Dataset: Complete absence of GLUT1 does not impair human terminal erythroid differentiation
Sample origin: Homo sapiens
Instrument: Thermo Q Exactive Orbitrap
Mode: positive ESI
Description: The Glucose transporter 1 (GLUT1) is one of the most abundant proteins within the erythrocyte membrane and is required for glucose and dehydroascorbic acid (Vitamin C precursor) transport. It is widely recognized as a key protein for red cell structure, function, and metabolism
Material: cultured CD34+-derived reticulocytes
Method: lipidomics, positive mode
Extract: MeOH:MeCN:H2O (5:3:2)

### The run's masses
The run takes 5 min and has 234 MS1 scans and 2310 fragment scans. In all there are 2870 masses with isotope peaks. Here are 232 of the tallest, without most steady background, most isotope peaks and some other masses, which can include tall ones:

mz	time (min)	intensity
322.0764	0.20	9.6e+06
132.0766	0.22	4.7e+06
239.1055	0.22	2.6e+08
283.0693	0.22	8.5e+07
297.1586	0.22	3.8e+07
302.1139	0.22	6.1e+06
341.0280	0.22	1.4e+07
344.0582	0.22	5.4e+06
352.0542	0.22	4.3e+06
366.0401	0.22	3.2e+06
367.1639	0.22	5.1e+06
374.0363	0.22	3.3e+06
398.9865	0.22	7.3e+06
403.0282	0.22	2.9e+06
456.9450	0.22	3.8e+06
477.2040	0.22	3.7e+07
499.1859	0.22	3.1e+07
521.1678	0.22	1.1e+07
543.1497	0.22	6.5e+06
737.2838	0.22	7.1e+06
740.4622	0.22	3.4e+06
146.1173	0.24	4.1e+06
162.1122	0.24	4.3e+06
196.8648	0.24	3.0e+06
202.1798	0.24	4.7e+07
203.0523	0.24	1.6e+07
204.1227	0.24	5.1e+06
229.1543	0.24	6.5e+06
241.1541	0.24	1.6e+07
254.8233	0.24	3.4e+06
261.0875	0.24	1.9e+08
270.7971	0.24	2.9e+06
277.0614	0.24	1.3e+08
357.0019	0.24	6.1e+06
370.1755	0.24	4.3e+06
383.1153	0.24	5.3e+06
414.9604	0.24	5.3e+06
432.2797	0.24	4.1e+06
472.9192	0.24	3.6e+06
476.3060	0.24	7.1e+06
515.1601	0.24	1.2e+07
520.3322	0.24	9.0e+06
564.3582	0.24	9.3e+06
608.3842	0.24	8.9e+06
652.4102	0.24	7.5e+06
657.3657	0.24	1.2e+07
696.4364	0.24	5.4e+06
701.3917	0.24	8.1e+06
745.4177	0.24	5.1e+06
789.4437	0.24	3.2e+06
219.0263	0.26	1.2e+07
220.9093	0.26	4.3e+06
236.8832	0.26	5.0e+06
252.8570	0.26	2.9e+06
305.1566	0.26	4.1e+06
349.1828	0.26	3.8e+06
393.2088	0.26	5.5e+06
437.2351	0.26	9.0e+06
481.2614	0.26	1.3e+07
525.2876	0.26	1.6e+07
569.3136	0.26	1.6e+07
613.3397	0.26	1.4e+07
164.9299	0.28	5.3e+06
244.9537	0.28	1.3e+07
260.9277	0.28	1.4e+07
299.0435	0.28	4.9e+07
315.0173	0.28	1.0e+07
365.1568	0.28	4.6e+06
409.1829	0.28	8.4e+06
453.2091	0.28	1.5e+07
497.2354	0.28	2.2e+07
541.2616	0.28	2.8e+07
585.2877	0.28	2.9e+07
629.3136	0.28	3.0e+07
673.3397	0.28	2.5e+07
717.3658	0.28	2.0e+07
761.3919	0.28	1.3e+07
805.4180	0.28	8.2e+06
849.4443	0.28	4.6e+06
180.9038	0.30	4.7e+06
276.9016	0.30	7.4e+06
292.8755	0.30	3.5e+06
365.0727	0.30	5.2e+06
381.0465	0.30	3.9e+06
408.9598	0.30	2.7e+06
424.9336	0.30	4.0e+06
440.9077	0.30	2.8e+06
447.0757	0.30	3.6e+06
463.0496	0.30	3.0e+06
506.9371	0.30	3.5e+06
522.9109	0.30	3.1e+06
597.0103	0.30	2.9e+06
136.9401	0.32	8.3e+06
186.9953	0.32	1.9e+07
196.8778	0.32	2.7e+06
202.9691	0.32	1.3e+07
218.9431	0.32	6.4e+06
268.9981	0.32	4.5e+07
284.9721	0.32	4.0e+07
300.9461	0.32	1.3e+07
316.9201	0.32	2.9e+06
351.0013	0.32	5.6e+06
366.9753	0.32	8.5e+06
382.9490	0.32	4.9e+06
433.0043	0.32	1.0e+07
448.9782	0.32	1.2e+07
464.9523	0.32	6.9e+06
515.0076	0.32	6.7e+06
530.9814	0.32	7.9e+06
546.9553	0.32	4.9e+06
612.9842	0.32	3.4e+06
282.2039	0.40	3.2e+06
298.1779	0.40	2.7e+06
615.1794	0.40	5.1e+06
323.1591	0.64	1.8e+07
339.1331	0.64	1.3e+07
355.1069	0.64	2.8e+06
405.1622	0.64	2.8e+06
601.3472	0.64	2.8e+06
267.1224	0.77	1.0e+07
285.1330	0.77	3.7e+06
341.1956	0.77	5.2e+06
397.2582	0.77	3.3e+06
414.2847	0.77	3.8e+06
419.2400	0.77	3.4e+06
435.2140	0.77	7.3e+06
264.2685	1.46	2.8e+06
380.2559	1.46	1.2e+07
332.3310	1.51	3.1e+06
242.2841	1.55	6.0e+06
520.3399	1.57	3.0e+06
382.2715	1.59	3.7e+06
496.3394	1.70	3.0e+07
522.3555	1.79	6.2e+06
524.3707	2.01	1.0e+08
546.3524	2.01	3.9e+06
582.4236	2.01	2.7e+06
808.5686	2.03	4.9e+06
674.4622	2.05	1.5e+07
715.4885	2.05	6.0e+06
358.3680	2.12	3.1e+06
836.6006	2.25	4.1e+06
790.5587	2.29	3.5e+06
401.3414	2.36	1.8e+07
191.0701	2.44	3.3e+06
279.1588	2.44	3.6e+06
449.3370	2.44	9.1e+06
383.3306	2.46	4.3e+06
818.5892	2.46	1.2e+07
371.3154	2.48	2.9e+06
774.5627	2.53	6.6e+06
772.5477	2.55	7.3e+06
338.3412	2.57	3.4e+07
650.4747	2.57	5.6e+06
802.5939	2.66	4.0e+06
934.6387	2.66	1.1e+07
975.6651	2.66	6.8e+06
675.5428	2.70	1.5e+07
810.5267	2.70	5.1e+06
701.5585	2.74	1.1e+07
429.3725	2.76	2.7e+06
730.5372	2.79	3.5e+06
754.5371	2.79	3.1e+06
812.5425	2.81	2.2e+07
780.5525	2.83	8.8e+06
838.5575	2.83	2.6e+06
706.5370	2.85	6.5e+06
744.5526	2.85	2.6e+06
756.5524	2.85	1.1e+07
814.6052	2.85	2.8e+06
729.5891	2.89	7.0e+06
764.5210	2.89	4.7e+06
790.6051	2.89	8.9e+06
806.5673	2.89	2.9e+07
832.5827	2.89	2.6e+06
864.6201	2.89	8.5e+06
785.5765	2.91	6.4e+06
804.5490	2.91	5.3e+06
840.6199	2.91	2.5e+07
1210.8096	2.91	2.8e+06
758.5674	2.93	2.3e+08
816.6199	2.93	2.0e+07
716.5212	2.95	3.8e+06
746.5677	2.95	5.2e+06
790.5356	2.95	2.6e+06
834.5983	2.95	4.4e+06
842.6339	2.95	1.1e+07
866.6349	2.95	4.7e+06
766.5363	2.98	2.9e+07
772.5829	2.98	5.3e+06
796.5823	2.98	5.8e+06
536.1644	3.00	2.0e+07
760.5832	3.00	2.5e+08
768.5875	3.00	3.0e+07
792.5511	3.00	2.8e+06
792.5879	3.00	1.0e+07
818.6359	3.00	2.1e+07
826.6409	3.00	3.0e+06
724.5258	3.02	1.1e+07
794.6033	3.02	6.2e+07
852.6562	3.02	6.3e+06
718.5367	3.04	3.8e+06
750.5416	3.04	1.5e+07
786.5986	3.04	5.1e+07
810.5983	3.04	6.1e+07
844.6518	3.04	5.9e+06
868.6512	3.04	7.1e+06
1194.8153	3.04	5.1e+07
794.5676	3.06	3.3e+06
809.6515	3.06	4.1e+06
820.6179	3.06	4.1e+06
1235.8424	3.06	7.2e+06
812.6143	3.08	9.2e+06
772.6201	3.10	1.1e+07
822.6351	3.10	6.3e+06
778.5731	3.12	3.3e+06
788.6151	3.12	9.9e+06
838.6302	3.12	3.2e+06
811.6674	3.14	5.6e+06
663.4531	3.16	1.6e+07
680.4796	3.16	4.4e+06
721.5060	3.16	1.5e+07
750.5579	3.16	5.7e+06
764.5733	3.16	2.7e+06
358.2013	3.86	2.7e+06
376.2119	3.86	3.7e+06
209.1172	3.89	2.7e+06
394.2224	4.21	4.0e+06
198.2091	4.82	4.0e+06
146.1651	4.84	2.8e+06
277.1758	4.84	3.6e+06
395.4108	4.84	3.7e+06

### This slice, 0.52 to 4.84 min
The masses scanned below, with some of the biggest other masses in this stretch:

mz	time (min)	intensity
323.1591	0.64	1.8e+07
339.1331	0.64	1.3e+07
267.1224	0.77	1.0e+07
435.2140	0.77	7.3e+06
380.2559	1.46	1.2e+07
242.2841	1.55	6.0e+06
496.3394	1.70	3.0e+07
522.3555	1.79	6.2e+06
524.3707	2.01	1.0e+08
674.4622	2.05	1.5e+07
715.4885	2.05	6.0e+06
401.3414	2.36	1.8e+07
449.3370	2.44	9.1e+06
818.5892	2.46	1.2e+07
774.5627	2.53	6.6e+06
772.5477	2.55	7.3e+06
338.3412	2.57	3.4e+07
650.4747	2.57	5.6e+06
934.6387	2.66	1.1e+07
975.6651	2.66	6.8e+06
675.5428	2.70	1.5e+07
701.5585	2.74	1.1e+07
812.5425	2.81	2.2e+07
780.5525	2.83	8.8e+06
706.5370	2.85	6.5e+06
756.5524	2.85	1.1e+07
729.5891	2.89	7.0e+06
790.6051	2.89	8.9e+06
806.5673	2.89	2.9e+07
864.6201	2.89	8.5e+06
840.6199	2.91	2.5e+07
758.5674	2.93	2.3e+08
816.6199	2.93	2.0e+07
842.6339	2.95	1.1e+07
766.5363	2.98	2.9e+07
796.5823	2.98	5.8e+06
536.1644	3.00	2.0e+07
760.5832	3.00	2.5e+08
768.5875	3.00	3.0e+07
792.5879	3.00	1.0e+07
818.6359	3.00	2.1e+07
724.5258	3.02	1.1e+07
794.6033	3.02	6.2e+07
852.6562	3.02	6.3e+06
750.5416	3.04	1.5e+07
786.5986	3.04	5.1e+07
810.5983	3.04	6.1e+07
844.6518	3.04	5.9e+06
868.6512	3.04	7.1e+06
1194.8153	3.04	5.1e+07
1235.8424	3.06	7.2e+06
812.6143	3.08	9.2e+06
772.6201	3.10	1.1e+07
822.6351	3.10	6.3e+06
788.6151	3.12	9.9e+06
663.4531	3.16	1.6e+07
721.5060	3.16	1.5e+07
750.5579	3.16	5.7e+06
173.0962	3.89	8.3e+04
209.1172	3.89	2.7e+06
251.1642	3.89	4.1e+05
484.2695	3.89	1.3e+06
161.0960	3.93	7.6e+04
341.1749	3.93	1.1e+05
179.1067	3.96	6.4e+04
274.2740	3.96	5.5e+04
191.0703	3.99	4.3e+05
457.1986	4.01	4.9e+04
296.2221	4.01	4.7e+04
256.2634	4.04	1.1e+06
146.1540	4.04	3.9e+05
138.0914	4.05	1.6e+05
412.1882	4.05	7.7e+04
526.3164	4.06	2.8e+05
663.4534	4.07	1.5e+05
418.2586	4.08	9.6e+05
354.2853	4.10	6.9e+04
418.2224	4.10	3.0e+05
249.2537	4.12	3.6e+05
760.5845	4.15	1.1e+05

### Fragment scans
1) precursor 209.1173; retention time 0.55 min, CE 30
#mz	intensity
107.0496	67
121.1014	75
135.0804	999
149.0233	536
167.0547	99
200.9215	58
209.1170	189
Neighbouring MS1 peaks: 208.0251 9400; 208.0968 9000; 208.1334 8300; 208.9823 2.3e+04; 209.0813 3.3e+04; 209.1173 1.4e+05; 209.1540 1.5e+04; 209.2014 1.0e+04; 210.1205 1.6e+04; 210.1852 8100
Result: Composition C12H17O3+; not identified further. Possibly formed in the source. Confidence 0.99.
Peak assignments: 107.0496 C7H7O+ (loss of C5H10O2); 121.1014 C9H13+ (loss of C3H4O3); 135.0804 C9H11O+ (loss of C3H6O2); 209.1170 precursor

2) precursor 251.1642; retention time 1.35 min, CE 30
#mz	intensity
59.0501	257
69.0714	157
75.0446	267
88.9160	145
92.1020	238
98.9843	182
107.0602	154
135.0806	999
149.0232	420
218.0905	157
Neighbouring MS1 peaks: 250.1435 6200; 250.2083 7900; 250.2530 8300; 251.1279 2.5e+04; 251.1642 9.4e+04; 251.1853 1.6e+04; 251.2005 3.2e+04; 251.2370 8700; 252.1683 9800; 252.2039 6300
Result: Composition C15H23O3+; not identified further. Confidence 0.98.
Ranked candidates for C15H22O3 [M+H]+: Gemfibrozil, Cc1ccc(C)c(OCCCC(C)(C)C(=O)O)c1: 0.15; something else: 0.85
Peak assignments: 59.0501 C3H7O+ (loss of C12H16O2); 75.0446 C3H7O2+ (loss of C12H16O); 135.0806 C9H11O+ (loss of C6H12O2)

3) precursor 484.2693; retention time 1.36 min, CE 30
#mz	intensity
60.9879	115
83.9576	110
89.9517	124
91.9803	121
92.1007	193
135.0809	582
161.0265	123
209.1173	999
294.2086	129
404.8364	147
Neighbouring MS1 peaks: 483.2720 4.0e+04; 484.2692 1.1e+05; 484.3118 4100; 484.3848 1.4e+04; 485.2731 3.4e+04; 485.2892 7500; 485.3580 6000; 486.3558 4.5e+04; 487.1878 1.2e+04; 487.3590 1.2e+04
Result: Ion formula probably C28H38NO6+. Confidence 0.78.
Peak assignments: 135.0809 C9H11O+; 209.1173 C12H17O3+

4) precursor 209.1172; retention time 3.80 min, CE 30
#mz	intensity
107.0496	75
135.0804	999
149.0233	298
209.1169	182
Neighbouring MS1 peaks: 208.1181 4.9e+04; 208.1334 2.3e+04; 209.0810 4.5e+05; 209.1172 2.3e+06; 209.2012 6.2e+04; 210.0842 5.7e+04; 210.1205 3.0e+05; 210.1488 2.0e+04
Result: Composition C12H17O3+; not identified further. Possibly formed in the source. Confidence 0.99.
Peak assignments: 107.0496 C7H7O+ (loss of C5H10O2); 135.0804 C9H11O+ (loss of C3H6O2); 209.1169 precursor

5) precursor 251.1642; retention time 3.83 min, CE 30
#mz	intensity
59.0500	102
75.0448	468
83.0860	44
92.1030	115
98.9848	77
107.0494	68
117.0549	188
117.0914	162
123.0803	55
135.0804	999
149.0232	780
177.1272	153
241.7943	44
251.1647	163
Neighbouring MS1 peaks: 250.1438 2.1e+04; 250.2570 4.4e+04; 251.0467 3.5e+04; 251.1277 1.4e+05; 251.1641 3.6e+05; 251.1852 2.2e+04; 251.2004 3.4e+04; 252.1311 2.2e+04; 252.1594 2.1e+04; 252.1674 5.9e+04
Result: Composition C15H23O3+; not identified further. Possibly formed in the source. Confidence 0.99.
Peak assignments: 59.0500 C3H7O+ (loss of C12H16O2); 75.0448 C3H7O2+ (loss of C12H16O); 83.0860 C6H11+ (loss of C9H12O3); 107.0494 C7H7O+ (loss of C8H16O2); 117.0549 C5H9O3+ (loss of C10H14); 117.0914 C6H13O2+ (loss of C9H10O); 123.0803 C8H11O+ (loss of C7H12O2); 135.0804 C9H11O+ (loss of C6H12O2); 177.1272 C12H17O+ (loss of C3H6O2); 251.1647 precursor

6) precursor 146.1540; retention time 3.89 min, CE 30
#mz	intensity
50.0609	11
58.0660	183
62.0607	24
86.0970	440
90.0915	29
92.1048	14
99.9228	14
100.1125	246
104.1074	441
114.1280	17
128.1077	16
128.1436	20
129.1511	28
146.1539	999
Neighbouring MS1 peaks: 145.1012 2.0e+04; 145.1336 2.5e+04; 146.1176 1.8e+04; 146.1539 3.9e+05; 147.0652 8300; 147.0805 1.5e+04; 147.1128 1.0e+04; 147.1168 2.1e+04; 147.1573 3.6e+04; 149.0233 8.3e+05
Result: Ion C8H20NO+, likely [M+H]+ of C8H19NO; structure open. Confidence 0.90. Likely class: Organonitrogen compounds.
Ranked candidates for C8H19NO [M+H]+: N-ethyl-N-propylpropan-1-amine oxide, CCC[N+]([O-])(CC)CCC: 0.31; CCCC[N+](C)([O-])CCC (in silico): 0.06; something else: 0.63
Peak assignments: 58.0660 C3H8N+ (loss of C5H12O); 62.0607 C2H8NO+ (loss of C6H12); 86.0970 C5H12N+ (loss of C3H8O); 90.0915 C4H12NO+ (loss of C4H8); 100.1125 C6H14N+ (loss of C2H6O); 104.1074 C5H14NO+ (loss of C3H6); 128.1436 C8H18N+ (loss of H2O); 146.1539 precursor

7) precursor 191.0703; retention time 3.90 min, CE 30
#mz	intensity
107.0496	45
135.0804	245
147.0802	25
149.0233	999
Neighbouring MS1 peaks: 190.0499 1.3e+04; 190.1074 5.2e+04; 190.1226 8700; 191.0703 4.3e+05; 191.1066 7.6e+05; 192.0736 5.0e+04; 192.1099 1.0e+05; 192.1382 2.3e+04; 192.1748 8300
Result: Composition C11H11O3+; not identified further. Confidence 0.96.
Ranked candidates for C11H12O4 [M+H-H2O]+: 2-propoxycarbonylbenzoic acid, CCCOC(=O)c1ccccc1C(=O)O: 0.34; something else: 0.66
Peak assignments: 107.0496 C7H7O+ (loss of C4H4O2); 135.0804 C9H11O+ (loss of C2O2); 149.0233 C8H5O3+ (loss of C3H6)

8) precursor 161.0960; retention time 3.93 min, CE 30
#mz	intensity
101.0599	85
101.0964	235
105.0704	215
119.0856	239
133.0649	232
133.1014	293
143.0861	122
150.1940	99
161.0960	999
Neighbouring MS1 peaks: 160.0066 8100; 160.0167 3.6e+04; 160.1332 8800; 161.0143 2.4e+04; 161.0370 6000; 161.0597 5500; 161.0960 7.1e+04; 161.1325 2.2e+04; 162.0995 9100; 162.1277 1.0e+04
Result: Composition C11H13O+; not identified further. Confidence 0.99.
Peak assignments: 105.0704 C8H9+ (loss of C3H4O); 119.0856 C9H11+ (loss of C2H2O); 133.0649 C9H9O+ (loss of C2H4); 133.1014 C10H13+ (loss of CO); 143.0861 C11H11+ (loss of H2O); 161.0960 precursor

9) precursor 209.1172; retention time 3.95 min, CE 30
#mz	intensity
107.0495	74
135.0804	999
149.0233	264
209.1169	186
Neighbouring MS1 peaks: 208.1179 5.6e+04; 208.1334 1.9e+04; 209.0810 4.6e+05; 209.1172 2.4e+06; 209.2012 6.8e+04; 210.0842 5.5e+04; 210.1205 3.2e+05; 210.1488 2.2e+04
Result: Composition C12H17O3+; not identified further. Possibly formed in the source. Confidence 0.99.
Peak assignments: 107.0495 C7H7O+ (loss of C5H10O2); 135.0804 C9H11O+ (loss of C3H6O2); 209.1169 precursor

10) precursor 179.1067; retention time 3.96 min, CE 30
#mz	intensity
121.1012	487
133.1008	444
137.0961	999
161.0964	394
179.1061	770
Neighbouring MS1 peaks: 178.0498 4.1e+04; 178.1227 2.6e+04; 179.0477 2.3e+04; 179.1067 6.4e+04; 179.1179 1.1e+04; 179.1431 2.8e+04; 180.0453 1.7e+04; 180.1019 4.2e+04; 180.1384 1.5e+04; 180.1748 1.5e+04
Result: Ion C11H15O2+, likely [M+H]+ of C11H14O2; structure open. Confidence 0.95.
Peak assignments: 121.1012 C9H13+ (loss of C2H2O2); 133.1008 C10H13+ (loss of CH2O2); 137.0961 C9H13O+ (loss of C2H2O); 161.0964 C11H13O+ (loss of H2O); 179.1061 precursor

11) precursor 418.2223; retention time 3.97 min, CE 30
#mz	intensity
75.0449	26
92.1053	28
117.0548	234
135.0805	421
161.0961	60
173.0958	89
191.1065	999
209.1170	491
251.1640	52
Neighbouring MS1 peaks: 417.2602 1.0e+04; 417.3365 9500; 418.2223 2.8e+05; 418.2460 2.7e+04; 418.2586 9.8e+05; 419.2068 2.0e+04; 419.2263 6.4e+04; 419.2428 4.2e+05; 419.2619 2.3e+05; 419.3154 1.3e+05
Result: Ion C23H32NO6+, likely [M+NH4]+ of C23H28O6; structure open. Confidence 0.99. Likely class: Benzene and substituted derivatives.
Ranked candidates for C23H28O6 [M+NH4]+: CC(=O)OCC(O)COc1ccc(C(C)(C)c2ccc(OCC3CO3)cc2)cc1: 0.48; CC(=O)OC(CO)COc1ccc(C(C)(C)c2ccc(OCC3CO3)cc2)cc1 (in silico): 0.05; something else: 0.47
Peak assignments: 117.0548 C5H9O3+; 135.0805 C9H11O+; 161.0961 C11H13O+; 173.0958 C12H13O+; 191.1065 C12H15O2+

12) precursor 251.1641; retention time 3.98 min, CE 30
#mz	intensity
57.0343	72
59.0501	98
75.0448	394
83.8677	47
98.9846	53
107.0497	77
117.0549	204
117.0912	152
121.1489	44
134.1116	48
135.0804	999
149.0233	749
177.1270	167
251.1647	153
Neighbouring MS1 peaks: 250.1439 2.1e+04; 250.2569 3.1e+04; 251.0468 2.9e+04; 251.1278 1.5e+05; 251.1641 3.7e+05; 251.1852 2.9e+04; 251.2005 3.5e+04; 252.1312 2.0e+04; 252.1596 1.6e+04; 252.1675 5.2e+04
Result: Composition C15H23O3+; not identified further. Possibly formed in the source. Confidence 0.99.
Peak assignments: 57.0343 C3H5O+ (loss of C12H18O2); 59.0501 C3H7O+ (loss of C12H16O2); 75.0448 C3H7O2+ (loss of C12H16O); 107.0497 C7H7O+ (loss of C8H16O2); 117.0549 C5H9O3+ (loss of C10H14); 117.0912 C6H13O2+ (loss of C9H10O); 135.0804 C9H11O+ (loss of C6H12O2); 251.1647 precursor

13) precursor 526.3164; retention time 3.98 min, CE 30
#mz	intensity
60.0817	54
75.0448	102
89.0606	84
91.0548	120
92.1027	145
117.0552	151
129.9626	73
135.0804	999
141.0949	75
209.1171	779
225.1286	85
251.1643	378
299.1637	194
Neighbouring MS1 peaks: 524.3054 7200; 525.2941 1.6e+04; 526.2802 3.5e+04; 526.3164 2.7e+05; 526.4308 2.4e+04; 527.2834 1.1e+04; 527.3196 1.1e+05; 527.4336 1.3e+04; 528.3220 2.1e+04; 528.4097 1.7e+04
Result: Ion C31H44NO6+, likely [M+NH4]+ of C31H40O6; structure open. Confidence 0.93. Likely class: Benzene and substituted derivatives.
Ranked candidates for C31H40O6 [M+NH4]+: CC(C)OCC(O)COc1ccc(C(C)(C)c2ccc(OCC(O)COCc3ccccc3)cc2)cc1 (in silico): 0.21; something else: 0.79
Peak assignments: 75.0448 C3H7O2+; 91.0548 C7H7+; 117.0552 C5H9O3+; 135.0804 C9H11O+; 209.1171 C12H17O3+; 225.1286 C16H17O+; 251.1643 C15H23O3+

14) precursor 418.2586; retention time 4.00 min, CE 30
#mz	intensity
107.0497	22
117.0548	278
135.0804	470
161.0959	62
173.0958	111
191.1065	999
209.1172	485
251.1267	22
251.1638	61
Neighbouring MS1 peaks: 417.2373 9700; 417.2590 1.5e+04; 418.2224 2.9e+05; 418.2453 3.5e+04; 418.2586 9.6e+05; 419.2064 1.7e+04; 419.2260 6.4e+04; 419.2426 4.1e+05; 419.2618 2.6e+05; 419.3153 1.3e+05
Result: Ion C24H36NO5+, likely [M+NH4]+ of C24H32O5; structure open. Confidence 0.99. Likely class: Benzene and substituted derivatives.
Ranked candidates for C24H32O5 [M+NH4]+: CCCOCC(O)COc1ccc(C(C)(C)c2ccc(OCC3CO3)cc2)cc1: 0.27; CC(C)OCC(O)COc1ccc(C(C)(C)c2ccc(OCC3CO3)cc2)cc1 (in silico): 0.16; something else: 0.57
Peak assignments: 117.0548 C5H9O3+; 135.0804 C9H11O+; 161.0959 C11H13O+; 173.0958 C12H13O+; 191.1065 C12H15O2+; 209.1172 C12H17O3+

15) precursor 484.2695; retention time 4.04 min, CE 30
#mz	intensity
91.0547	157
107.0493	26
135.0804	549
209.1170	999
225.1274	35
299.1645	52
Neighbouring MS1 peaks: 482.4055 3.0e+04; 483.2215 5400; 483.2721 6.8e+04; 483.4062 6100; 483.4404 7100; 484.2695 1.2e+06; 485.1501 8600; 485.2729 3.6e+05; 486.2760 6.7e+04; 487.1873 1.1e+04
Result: Ion C28H38NO6+, likely [M+NH4]+ of C28H34O6; structure open. Confidence 0.99. Likely class: Benzene and substituted derivatives.
Ranked candidates for C28H34O6 [M+NH4]+: CC(C)(c1ccc(OCC(O)CO)cc1)c1ccc(OCC(O)COCc2ccccc2)cc1 (in silico): 0.22; something else: 0.78
Peak assignments: 91.0547 C7H7+; 135.0804 C9H11O+; 209.1170 C12H17O3+; 299.1645 C19H23O3+ (loss of C9H15NO3)

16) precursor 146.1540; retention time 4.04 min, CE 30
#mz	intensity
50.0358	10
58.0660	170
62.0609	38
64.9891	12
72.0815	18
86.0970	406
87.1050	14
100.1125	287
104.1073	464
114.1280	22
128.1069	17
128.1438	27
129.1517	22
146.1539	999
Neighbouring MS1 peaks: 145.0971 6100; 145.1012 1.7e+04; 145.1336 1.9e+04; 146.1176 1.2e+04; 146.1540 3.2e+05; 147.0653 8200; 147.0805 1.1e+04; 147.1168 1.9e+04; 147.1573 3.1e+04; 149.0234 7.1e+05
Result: Ion C8H20NO+, likely [M+H]+ of C8H19NO; structure open. Confidence 0.90.
Ranked candidates for C8H19NO [M+H]+: N-ethyl-N-propylpropan-1-amine oxide, CCC[N+]([O-])(CC)CCC: 0.31; CCCC[N+](C)([O-])CCC (in silico): 0.06; something else: 0.63
Peak assignments: 58.0660 C3H8N+ (loss of C5H12O); 62.0609 C2H8NO+ (loss of C6H12); 86.0970 C5H12N+ (loss of C3H8O); 100.1125 C6H14N+ (loss of C2H6O); 104.1073 C5H14NO+ (loss of C3H6); 114.1280 C7H16N+ (loss of CH4O); 128.1438 C8H18N+ (loss of H2O); 146.1539 precursor

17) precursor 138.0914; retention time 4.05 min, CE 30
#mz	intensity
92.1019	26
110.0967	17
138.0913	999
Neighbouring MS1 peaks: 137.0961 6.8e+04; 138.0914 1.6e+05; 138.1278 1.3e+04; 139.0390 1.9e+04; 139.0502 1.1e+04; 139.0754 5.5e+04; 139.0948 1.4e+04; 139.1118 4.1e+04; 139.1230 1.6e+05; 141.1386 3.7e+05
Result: Composition C8H12NO+; not identified further. A better scan would help confirm this.

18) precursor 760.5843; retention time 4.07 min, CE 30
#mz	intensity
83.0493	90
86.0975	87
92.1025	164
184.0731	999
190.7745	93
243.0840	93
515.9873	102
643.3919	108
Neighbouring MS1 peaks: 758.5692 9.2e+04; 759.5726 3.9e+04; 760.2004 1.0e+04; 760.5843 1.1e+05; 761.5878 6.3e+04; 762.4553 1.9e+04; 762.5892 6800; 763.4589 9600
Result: phosphatidylcholine; PC 34:1; C42H82NO8P; [M+H]+.
Peak assignments: 83.0493 C5H7O+; 86.0975 C5H12N+; 184.0731 C5H15NO4P+

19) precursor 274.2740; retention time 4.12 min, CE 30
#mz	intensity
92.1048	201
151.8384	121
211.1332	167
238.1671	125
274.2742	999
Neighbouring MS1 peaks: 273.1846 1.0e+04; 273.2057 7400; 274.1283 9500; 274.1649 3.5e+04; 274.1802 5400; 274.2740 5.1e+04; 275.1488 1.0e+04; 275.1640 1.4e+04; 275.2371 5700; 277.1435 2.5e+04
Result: Ion formula probably C16H36NO2+. The spectrum may be mixed.

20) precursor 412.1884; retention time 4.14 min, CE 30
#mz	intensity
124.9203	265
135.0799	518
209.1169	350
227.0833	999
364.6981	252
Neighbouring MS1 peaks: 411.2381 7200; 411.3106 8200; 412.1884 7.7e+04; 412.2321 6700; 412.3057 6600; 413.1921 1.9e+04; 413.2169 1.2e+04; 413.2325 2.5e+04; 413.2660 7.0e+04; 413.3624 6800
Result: [M+NH4]+ of C21H27ClO5; probably CC(C)(c1ccc(OCC(O)CO)cc1)c1ccc(OCC(O)CCl)cc1 or a near isomer.

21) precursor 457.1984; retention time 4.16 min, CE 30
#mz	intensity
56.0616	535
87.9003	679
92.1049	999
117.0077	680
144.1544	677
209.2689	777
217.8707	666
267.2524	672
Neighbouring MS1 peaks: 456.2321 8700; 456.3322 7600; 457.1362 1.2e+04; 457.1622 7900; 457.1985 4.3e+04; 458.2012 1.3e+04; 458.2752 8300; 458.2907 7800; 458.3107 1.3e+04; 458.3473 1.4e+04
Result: Composition C24H34KO6+; not identified further. This ion alone may not settle the call. Some main peaks are unassigned, so the spectrum may be mixed.

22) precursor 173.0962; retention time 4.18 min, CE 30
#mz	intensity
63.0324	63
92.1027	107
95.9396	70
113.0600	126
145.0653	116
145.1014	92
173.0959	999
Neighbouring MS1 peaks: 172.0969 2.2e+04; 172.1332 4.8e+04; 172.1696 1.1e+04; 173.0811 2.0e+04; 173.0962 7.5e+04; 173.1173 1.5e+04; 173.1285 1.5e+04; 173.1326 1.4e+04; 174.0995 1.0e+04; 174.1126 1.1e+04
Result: Ion formula probably C12H13O+. Possibly formed in the source. The spectrum may be mixed.

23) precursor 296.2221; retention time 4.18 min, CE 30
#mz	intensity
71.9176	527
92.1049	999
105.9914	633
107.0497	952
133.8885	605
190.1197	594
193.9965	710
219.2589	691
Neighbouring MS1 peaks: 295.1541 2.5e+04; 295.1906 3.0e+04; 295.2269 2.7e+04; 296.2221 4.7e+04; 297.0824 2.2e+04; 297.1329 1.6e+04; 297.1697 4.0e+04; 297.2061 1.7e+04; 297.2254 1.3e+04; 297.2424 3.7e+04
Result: Ion formula probably C17H30NO3+. A better scan would help confirm this. Some main peaks are unassigned, so the spectrum may be mixed.

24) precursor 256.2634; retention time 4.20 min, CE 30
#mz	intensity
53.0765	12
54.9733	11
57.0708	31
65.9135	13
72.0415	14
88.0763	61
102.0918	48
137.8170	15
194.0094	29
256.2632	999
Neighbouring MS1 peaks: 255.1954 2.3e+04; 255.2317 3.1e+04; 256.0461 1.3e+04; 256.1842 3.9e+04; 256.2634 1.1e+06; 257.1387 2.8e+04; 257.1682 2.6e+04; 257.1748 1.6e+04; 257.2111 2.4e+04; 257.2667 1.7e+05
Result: Ion C16H34NO+, likely [M+H]+ of C16H33NO; structure open. Confidence 0.74.
Ranked candidates: Palmitamide, CCCCCCCCCCCCCCCC(N)=O as [M+H]+: 0.17; 4-Dodecylmorpholine, CCCCCCCCCCCCN1CCOCC1 as [M+H]+: 0.05; Lauryldiethanolamine, CCCCCCCCCCCCN(CCO)CCO as [M+H-H2O]+: 0.03; something else: 0.75
Peak assignments: 57.0708 C4H9+ (loss of C12H25NO); 88.0763 C4H10NO+ (loss of C12H24); 102.0918 C5H12NO+ (loss of C11H22); 256.2632 precursor

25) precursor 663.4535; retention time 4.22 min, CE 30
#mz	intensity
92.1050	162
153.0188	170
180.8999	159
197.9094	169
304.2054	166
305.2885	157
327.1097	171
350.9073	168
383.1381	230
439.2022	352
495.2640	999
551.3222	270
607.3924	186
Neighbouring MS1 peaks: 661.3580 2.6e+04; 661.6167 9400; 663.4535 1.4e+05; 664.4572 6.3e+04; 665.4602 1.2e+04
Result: Composition C42H64O4P+; not identified further.

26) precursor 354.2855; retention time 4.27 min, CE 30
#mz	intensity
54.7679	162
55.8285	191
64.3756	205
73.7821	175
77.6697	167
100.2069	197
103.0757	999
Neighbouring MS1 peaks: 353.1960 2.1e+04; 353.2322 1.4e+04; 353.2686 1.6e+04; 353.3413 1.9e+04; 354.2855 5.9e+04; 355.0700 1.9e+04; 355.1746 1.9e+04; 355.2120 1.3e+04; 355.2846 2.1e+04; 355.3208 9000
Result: Ion formula probably C17H40NO6+. A better scan would help confirm this. Some main peaks are unassigned, so the spectrum may be mixed.

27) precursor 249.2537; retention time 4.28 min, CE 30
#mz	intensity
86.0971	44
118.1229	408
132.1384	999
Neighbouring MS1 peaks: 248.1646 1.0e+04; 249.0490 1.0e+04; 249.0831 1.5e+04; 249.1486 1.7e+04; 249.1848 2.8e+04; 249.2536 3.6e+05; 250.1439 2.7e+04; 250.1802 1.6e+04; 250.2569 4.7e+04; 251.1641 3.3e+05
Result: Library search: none. No formula scored well.

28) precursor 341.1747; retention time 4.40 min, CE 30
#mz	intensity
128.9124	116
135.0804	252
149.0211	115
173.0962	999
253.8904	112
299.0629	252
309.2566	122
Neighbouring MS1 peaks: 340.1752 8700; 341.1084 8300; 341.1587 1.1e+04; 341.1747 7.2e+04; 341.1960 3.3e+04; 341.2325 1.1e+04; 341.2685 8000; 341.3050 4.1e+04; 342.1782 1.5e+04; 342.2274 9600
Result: Likely Bisphenol A diglycidyl ether, CC(C)(c1ccc(OCC2CO2)cc1)c1ccc(OCC2CO2)cc1 (C21H24O4, [M+H]+). Confidence 0.81. The spectrum may be mixed.
Ranked candidates: Bisphenol A diglycidyl ether, CC(C)(c1ccc(OCC2CO2)cc1)c1ccc(OCC2CO2)cc1 as [M+H]+: 0.81; Bisphenol A (2,3-dihydroxypropyl) glycidyl ether, CC(C)(c1ccc(OCC(O)CO)cc1)c1ccc(OCC2CO2)cc1 as [M+H-H2O]+: 0.03; something else: 0.16
Peak assignments: 135.0804 C9H11O+; 173.0962 C12H13O+ (loss of C9H12O3)

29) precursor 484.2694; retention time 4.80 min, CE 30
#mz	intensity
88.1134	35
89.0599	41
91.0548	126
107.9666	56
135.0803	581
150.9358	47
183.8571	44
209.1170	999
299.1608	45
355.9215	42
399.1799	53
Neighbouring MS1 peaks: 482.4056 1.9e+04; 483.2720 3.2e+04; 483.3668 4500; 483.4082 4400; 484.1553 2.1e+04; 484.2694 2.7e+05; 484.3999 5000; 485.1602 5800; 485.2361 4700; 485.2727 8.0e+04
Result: Ion C28H38NO6+, likely [M+NH4]+ of C28H34O6; structure open.

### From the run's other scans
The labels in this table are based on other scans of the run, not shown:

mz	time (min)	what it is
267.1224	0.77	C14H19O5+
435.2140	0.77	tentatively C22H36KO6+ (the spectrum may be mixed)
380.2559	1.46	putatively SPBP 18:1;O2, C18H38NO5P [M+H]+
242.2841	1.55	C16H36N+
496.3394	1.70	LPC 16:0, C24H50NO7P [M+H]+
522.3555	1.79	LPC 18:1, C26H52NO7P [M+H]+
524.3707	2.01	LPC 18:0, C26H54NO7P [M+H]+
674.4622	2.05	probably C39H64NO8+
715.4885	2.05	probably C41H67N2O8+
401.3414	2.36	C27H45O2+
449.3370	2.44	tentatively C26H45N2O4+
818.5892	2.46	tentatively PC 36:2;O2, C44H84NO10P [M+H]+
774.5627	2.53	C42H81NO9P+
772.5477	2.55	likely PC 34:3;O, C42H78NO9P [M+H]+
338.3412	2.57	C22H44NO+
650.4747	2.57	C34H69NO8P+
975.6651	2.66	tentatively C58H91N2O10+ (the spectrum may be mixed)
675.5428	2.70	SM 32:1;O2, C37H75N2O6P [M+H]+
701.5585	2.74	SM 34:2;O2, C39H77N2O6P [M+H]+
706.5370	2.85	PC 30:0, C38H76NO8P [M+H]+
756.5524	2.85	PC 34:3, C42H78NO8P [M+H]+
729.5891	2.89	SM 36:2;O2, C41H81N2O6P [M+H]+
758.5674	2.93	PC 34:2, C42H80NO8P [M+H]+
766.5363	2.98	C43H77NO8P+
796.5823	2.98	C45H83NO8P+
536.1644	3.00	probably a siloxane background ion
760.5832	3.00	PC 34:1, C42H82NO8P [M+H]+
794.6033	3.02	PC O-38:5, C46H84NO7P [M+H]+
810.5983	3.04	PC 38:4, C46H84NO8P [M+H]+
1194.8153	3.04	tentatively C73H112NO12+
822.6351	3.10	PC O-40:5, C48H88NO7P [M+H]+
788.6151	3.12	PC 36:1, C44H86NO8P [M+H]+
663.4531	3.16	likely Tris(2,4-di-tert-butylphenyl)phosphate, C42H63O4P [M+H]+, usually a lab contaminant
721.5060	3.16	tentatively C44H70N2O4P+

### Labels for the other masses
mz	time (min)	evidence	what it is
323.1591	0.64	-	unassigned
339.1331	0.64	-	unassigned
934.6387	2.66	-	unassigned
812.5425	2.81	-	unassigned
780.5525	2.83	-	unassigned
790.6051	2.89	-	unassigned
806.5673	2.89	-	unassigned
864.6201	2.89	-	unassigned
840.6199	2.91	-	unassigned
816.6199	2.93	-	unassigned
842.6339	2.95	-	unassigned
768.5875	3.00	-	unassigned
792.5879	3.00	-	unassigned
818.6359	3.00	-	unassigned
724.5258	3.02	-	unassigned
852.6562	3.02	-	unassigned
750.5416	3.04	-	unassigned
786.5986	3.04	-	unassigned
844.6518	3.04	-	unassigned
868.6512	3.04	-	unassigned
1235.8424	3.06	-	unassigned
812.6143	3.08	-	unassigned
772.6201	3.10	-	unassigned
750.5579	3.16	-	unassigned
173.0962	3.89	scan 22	tentatively C12H13O+ (the spectrum may be mixed)
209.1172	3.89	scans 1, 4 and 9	C12H17O3+
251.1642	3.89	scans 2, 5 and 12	C15H23O3+
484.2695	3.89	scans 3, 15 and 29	probably C28H34O6 [M+NH4]+
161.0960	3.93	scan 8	C11H13O+
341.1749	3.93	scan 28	likely Bisphenol A diglycidyl ether, C21H24O4 [M+H]+ (the spectrum may be mixed), usually a lab contaminant
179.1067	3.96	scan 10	probably C11H14O2 [M+H]+
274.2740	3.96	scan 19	tentatively C16H36NO2+ (the spectrum may be mixed)
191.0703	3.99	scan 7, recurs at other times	C11H11O3+ (perhaps background, or a peak's tail)
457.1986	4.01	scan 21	probably C24H34KO6+ (the spectrum may be mixed)
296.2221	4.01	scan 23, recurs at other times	tentatively C17H30NO3+ (the spectrum may be mixed) (perhaps background, or a peak's tail)
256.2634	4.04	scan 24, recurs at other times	probably C16H33NO [M+H]+ (perhaps background, or a peak's tail)
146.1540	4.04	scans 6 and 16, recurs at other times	probably C8H19NO [M+H]+ (perhaps background, or a peak's tail)
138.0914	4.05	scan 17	probably C8H12NO+
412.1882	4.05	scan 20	likely CC(C)(c1ccc(OCC(O)CO)cc1)c1ccc(OCC(O)CCl)cc1 or an isomer, C21H27ClO5 [M+NH4]+
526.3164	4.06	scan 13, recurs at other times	probably C31H40O6 [M+NH4]+ (perhaps background, or a peak's tail)
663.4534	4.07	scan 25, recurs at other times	probably C42H64O4P+ (perhaps background, or a peak's tail)
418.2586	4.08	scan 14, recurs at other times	probably C24H32O5 [M+NH4]+ (perhaps background, or a peak's tail)
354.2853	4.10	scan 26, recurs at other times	tentatively C17H40NO6+ (the spectrum may be mixed) (perhaps background, or a peak's tail)
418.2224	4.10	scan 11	probably C23H28O6 [M+NH4]+
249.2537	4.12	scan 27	unassigned
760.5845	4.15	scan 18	PC 34:1, C42H82NO8P [M+H]+